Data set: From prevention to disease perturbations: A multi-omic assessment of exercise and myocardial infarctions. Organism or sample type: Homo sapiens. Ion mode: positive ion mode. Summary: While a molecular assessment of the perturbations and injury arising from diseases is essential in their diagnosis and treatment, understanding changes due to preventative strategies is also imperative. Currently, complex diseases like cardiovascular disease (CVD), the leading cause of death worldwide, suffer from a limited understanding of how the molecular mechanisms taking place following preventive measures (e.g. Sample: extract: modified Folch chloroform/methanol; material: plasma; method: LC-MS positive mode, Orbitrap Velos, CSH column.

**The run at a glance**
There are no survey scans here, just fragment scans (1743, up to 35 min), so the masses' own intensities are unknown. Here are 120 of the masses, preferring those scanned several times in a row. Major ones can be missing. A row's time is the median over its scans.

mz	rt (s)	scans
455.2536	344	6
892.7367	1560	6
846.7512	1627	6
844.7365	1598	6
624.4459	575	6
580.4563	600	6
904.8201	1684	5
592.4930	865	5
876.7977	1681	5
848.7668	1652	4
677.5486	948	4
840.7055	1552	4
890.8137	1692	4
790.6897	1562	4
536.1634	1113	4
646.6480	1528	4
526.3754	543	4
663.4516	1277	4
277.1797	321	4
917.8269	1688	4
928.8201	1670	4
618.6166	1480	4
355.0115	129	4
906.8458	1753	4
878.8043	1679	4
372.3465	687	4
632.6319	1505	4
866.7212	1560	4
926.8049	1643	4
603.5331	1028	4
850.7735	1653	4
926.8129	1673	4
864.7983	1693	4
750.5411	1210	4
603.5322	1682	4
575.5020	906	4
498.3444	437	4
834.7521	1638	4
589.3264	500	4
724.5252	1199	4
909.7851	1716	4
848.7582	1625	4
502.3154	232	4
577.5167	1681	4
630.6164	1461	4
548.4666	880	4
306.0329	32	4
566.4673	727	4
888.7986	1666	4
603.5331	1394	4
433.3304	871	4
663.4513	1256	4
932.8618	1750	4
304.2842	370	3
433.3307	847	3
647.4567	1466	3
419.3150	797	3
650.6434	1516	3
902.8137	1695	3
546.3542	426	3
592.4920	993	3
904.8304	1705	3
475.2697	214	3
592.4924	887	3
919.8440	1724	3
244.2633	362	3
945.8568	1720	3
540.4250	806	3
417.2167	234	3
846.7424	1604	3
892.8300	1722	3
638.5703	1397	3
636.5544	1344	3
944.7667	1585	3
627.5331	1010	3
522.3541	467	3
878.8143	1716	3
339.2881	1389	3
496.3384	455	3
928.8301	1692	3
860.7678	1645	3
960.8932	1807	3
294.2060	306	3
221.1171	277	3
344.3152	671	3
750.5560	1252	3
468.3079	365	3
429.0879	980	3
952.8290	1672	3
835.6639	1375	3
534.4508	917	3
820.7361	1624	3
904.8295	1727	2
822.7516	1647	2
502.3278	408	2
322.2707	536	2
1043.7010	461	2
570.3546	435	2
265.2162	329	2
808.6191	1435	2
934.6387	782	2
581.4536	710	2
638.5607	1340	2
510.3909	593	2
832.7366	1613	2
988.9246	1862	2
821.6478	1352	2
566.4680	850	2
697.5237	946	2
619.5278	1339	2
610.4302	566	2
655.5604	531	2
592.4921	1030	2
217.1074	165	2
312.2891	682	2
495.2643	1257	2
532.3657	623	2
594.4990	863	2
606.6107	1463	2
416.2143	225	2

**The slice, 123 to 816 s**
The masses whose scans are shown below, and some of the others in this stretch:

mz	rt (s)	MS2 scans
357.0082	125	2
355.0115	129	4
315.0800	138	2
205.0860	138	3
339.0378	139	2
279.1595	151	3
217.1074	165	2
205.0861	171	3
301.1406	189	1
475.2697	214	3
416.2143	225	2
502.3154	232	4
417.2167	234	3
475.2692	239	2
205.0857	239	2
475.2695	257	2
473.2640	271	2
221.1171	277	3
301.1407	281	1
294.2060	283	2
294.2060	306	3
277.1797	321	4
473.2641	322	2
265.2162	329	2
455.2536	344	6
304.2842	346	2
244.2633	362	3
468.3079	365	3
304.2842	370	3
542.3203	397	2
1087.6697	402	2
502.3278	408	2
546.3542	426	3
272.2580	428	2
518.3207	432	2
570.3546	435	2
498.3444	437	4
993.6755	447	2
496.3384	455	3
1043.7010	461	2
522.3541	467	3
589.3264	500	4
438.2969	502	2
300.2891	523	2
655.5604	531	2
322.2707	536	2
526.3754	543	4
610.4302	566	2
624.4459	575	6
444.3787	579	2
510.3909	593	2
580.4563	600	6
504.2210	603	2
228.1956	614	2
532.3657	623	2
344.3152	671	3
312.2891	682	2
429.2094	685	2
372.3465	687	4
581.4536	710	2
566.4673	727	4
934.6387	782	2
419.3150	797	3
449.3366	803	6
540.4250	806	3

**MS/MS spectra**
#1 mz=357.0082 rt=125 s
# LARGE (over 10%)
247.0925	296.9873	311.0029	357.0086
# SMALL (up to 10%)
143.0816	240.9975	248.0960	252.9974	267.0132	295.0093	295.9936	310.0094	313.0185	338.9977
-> Neutral losses: CH2O2 to 311.0029, C2H4O2 to 296.9873. Fragments with one fitting formula: 143.0816 C6H11N2O2+.

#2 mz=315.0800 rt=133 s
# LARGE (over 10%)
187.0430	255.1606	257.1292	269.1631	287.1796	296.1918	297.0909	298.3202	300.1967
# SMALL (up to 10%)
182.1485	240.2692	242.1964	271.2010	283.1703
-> Tentative composition C10H16N2NaO8+. This ion alone may not settle the call. Some main peaks are unassigned, so the spectrum may be mixed.

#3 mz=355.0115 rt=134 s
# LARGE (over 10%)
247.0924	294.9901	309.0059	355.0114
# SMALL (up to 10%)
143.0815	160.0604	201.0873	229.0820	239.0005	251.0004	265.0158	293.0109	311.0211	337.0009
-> Neutral losses: CH2O2 to 309.0059, C2H4O2 to 294.9901. Fragments with one fitting formula: 143.0815 C6H11N2O2+.

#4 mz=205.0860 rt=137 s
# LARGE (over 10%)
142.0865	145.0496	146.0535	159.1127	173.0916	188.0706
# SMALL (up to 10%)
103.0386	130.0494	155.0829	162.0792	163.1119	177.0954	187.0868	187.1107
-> Fragments with one fitting formula: 159.1127 C7H15N2O2+, 142.0865 C7H12NO2+.

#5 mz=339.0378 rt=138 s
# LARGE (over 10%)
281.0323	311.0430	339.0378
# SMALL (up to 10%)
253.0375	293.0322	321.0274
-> Likely metal adduct ion.

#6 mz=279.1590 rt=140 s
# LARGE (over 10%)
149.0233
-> Tentative composition C16H23O4+. Likely class: Benzene and substituted derivatives.
Ranked candidates for C16H22O4 [M+H]+: 27% Dibutyl phthalate, CCCCOC(=O)c1ccccc1C(=O)OCCCC; 73% none of these
Fragment ions: 149.0233: C8H5O3+

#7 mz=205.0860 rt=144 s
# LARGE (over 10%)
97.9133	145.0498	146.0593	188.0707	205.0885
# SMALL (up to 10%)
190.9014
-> Tentative composition C12H13O3+. This scan alone may not settle the call.

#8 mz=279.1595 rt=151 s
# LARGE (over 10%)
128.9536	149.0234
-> Tentative composition C16H23O4+. This scan alone may not settle the call.
Ranked candidates for C16H22O4 [M+H]+: 15% Dibutyl phthalate, CCCCOC(=O)c1ccccc1C(=O)OCCCC; 4% Diisobutyl phthalate, CC(C)COC(=O)c1ccccc1C(=O)OCC(C)C; 3% Octyl hydrogen phthalate, CCCCCCCCOC(=O)c1ccccc1C(=O)O; 78% none of these
Fragment ions: 149.0234: C8H5O3+

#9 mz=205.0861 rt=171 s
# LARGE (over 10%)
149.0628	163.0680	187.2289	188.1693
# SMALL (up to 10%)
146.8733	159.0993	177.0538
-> Tentative composition C12H13O3+. This scan alone may not settle the call. Some main peaks are unassigned, so the spectrum may be mixed.

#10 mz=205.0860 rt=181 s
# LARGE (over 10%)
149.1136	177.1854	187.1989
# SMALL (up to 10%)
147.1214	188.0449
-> Tentative composition C12H13O3+. This scan alone may not settle the call. Some main peaks are unassigned, so the spectrum may be mixed.

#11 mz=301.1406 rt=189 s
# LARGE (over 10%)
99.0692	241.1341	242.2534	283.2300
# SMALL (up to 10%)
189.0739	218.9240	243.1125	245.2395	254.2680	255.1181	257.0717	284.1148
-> The ion is C16H22NaO4+. This ion alone may not settle the call.

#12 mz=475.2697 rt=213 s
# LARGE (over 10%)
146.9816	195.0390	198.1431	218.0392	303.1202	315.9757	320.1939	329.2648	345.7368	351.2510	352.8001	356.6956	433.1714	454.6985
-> Tentative composition C28H35N4O3+. This scan alone may not settle the call.

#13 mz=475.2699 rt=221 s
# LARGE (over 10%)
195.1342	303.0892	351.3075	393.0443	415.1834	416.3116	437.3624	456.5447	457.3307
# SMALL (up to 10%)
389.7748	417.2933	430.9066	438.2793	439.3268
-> Tentative composition C28H35N4O3+. This scan alone may not settle the call. Some main peaks are unassigned, so the spectrum may be mixed.

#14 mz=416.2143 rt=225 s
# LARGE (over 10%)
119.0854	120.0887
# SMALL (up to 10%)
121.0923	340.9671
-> Tentative composition C24H31O6+. The selected precursor is its M+1 isotope peak.

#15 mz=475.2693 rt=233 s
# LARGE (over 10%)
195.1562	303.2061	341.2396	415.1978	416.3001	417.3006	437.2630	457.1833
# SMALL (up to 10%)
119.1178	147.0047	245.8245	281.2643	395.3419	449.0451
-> Tentative composition C28H35N4O3+. This scan alone may not settle the call.

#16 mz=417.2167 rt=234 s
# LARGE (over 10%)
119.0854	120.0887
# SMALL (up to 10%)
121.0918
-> Fragments with one fitting formula: 119.0854 C9H11+. Candidate ion formulas, none certain: C26H29N2O3+ 0.43.

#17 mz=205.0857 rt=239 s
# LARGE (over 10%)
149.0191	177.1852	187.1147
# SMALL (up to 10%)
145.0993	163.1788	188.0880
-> Tentative composition C12H13O3+. This scan alone may not settle the call. Some main peaks are unassigned, so the spectrum may be mixed.

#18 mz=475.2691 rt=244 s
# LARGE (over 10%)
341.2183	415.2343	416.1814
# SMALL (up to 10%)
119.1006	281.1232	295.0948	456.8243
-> Tentative composition C28H35N4O3+. This scan alone may not settle the call.

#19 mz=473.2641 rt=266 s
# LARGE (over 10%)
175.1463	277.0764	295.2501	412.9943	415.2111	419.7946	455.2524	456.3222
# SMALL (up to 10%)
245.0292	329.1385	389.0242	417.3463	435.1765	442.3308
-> Tentative composition C26H37N2O6+. This scan alone may not settle the call.
Fragment ions: 329.1385: C19H21O5+; 415.2111: C24H31O6+; 455.2524: C26H35N2O5+

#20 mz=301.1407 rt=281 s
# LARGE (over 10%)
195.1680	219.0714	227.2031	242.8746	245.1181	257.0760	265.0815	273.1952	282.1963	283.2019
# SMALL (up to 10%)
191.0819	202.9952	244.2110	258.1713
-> The ion is C16H22NaO4+. This ion alone may not settle the call.

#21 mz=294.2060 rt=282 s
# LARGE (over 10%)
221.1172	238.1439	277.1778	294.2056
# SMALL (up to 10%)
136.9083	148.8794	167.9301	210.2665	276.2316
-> Tentative composition C17H28NO3+.
Fragment ions: 221.1172: C13H17O3+; 238.1439: C13H20NO3+; 294.2056: precursor

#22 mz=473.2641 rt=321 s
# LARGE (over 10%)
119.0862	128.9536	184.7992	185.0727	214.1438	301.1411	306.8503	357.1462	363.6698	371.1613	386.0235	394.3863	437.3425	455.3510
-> Tentative composition C26H37N2O6+. This scan alone may not settle the call.

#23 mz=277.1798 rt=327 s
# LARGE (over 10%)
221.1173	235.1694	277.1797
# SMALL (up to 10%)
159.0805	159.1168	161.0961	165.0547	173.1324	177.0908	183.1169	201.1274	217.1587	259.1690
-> Likely formula C17H24O3 ([M+H]+, ion C17H25O3+).
Ranked candidates for C17H24O3 [M+H]+: 8% (2,6-ditert-butyl-4-formylphenyl) acetate, CC(=O)Oc1c(C(C)(C)C)cc(C=O)cc1C(C)(C)C; 6% 1-(3,5-ditert-butyl-4-hydroxyphenyl)propane-1,2-dione, CC(=O)C(=O)c1cc(C(C)(C)C)c(O)c(C(C)(C)C)c1; 86% none of these
Fragment ions: 159.0805: C11H11O+; 159.1168: C12H15+; 161.0961: C11H13O+; 165.0547: C9H9O3+; 173.1324: C13H17+; 177.0908: C11H13O2+; 183.1169: C14H15+; 201.1274: C14H17O+; 217.1587: C15H21O+; 221.1173: C13H17O3+; 235.1694: C15H23O2+; 259.1690: C17H23O2+; 277.1797: precursor

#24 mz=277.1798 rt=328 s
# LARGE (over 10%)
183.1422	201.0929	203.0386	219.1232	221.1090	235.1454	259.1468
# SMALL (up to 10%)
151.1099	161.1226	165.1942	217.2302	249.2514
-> The ion is C17H25O3+. This scan alone may not settle the call. Some main peaks are unassigned, so the spectrum may be mixed.

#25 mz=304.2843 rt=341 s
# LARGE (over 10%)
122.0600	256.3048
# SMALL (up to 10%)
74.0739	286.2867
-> Tentative composition C17H38NO3+. This scan alone may not settle the call.

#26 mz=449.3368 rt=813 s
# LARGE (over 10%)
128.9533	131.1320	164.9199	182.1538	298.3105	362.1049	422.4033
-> Tentative composition C26H45N2O4+. This scan alone may not settle the call.

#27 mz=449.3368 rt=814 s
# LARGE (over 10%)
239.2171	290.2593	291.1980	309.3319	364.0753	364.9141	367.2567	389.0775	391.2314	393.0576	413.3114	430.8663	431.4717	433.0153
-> Tentative composition C26H45N2O4+. This scan alone may not settle the call. Some main peaks are unassigned, so the spectrum may be mixed.

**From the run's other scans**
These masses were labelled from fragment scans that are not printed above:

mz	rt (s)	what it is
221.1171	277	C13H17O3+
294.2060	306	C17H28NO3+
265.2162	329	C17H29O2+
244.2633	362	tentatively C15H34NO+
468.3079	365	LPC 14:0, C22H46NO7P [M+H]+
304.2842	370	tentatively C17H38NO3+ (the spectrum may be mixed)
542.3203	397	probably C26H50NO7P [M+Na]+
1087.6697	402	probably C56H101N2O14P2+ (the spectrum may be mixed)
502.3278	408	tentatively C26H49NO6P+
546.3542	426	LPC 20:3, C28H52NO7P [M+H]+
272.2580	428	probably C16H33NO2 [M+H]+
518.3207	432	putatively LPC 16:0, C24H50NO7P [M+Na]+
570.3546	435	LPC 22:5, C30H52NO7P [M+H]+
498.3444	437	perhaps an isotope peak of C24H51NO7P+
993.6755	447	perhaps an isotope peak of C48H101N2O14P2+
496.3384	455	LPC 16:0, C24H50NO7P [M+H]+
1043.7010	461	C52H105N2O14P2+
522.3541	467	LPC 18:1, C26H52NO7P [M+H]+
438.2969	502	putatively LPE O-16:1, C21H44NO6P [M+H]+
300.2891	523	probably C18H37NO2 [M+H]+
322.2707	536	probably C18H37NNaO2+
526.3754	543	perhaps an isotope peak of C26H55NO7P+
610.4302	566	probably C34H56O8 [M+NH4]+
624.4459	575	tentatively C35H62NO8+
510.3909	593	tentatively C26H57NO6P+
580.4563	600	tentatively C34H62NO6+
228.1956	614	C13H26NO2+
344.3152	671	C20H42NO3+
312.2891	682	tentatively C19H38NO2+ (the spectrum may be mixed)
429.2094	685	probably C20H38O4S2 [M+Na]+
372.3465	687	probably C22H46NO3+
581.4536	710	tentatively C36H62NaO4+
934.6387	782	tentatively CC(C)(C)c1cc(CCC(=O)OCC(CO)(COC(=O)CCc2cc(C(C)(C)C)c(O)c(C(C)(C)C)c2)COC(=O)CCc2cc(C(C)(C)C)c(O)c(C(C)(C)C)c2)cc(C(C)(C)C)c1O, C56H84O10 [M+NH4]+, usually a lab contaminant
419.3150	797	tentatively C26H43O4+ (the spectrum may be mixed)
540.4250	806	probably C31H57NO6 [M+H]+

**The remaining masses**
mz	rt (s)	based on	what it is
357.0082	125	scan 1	unknown
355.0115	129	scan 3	unknown
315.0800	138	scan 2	tentatively C10H16N2NaO8+ (the spectrum may be mixed)
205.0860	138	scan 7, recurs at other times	tentatively C12H13O3+ (perhaps background, or a peak's tail)
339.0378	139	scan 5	probably a metal adduct ion
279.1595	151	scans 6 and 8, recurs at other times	tentatively C16H23O4+ (perhaps background, or a peak's tail)
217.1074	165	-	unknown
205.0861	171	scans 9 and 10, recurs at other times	tentatively C12H13O3+ (the spectrum may be mixed) (perhaps background, or a peak's tail)
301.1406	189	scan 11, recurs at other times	probably C16H22NaO4+ (perhaps background, or a peak's tail)
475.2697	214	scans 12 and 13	tentatively C28H35N4O3+
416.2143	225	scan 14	perhaps an isotope peak of C24H31O6+
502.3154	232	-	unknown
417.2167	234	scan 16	unknown
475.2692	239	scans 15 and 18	tentatively C28H35N4O3+
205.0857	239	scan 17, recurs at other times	tentatively C12H13O3+ (the spectrum may be mixed) (perhaps background, or a peak's tail)
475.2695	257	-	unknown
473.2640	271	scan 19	tentatively C26H37N2O6+
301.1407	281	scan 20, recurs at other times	probably C16H22NaO4+ (perhaps background, or a peak's tail)
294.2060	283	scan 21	tentatively C17H28NO3+
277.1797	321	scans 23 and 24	probably C17H24O3 [M+H]+
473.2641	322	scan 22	tentatively C26H37N2O6+
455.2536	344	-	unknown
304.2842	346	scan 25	tentatively C17H38NO3+
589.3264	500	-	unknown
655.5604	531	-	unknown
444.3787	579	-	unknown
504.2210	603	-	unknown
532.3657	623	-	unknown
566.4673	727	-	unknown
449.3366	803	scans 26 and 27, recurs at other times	tentatively C26H45N2O4+ (perhaps background, or a peak's tail)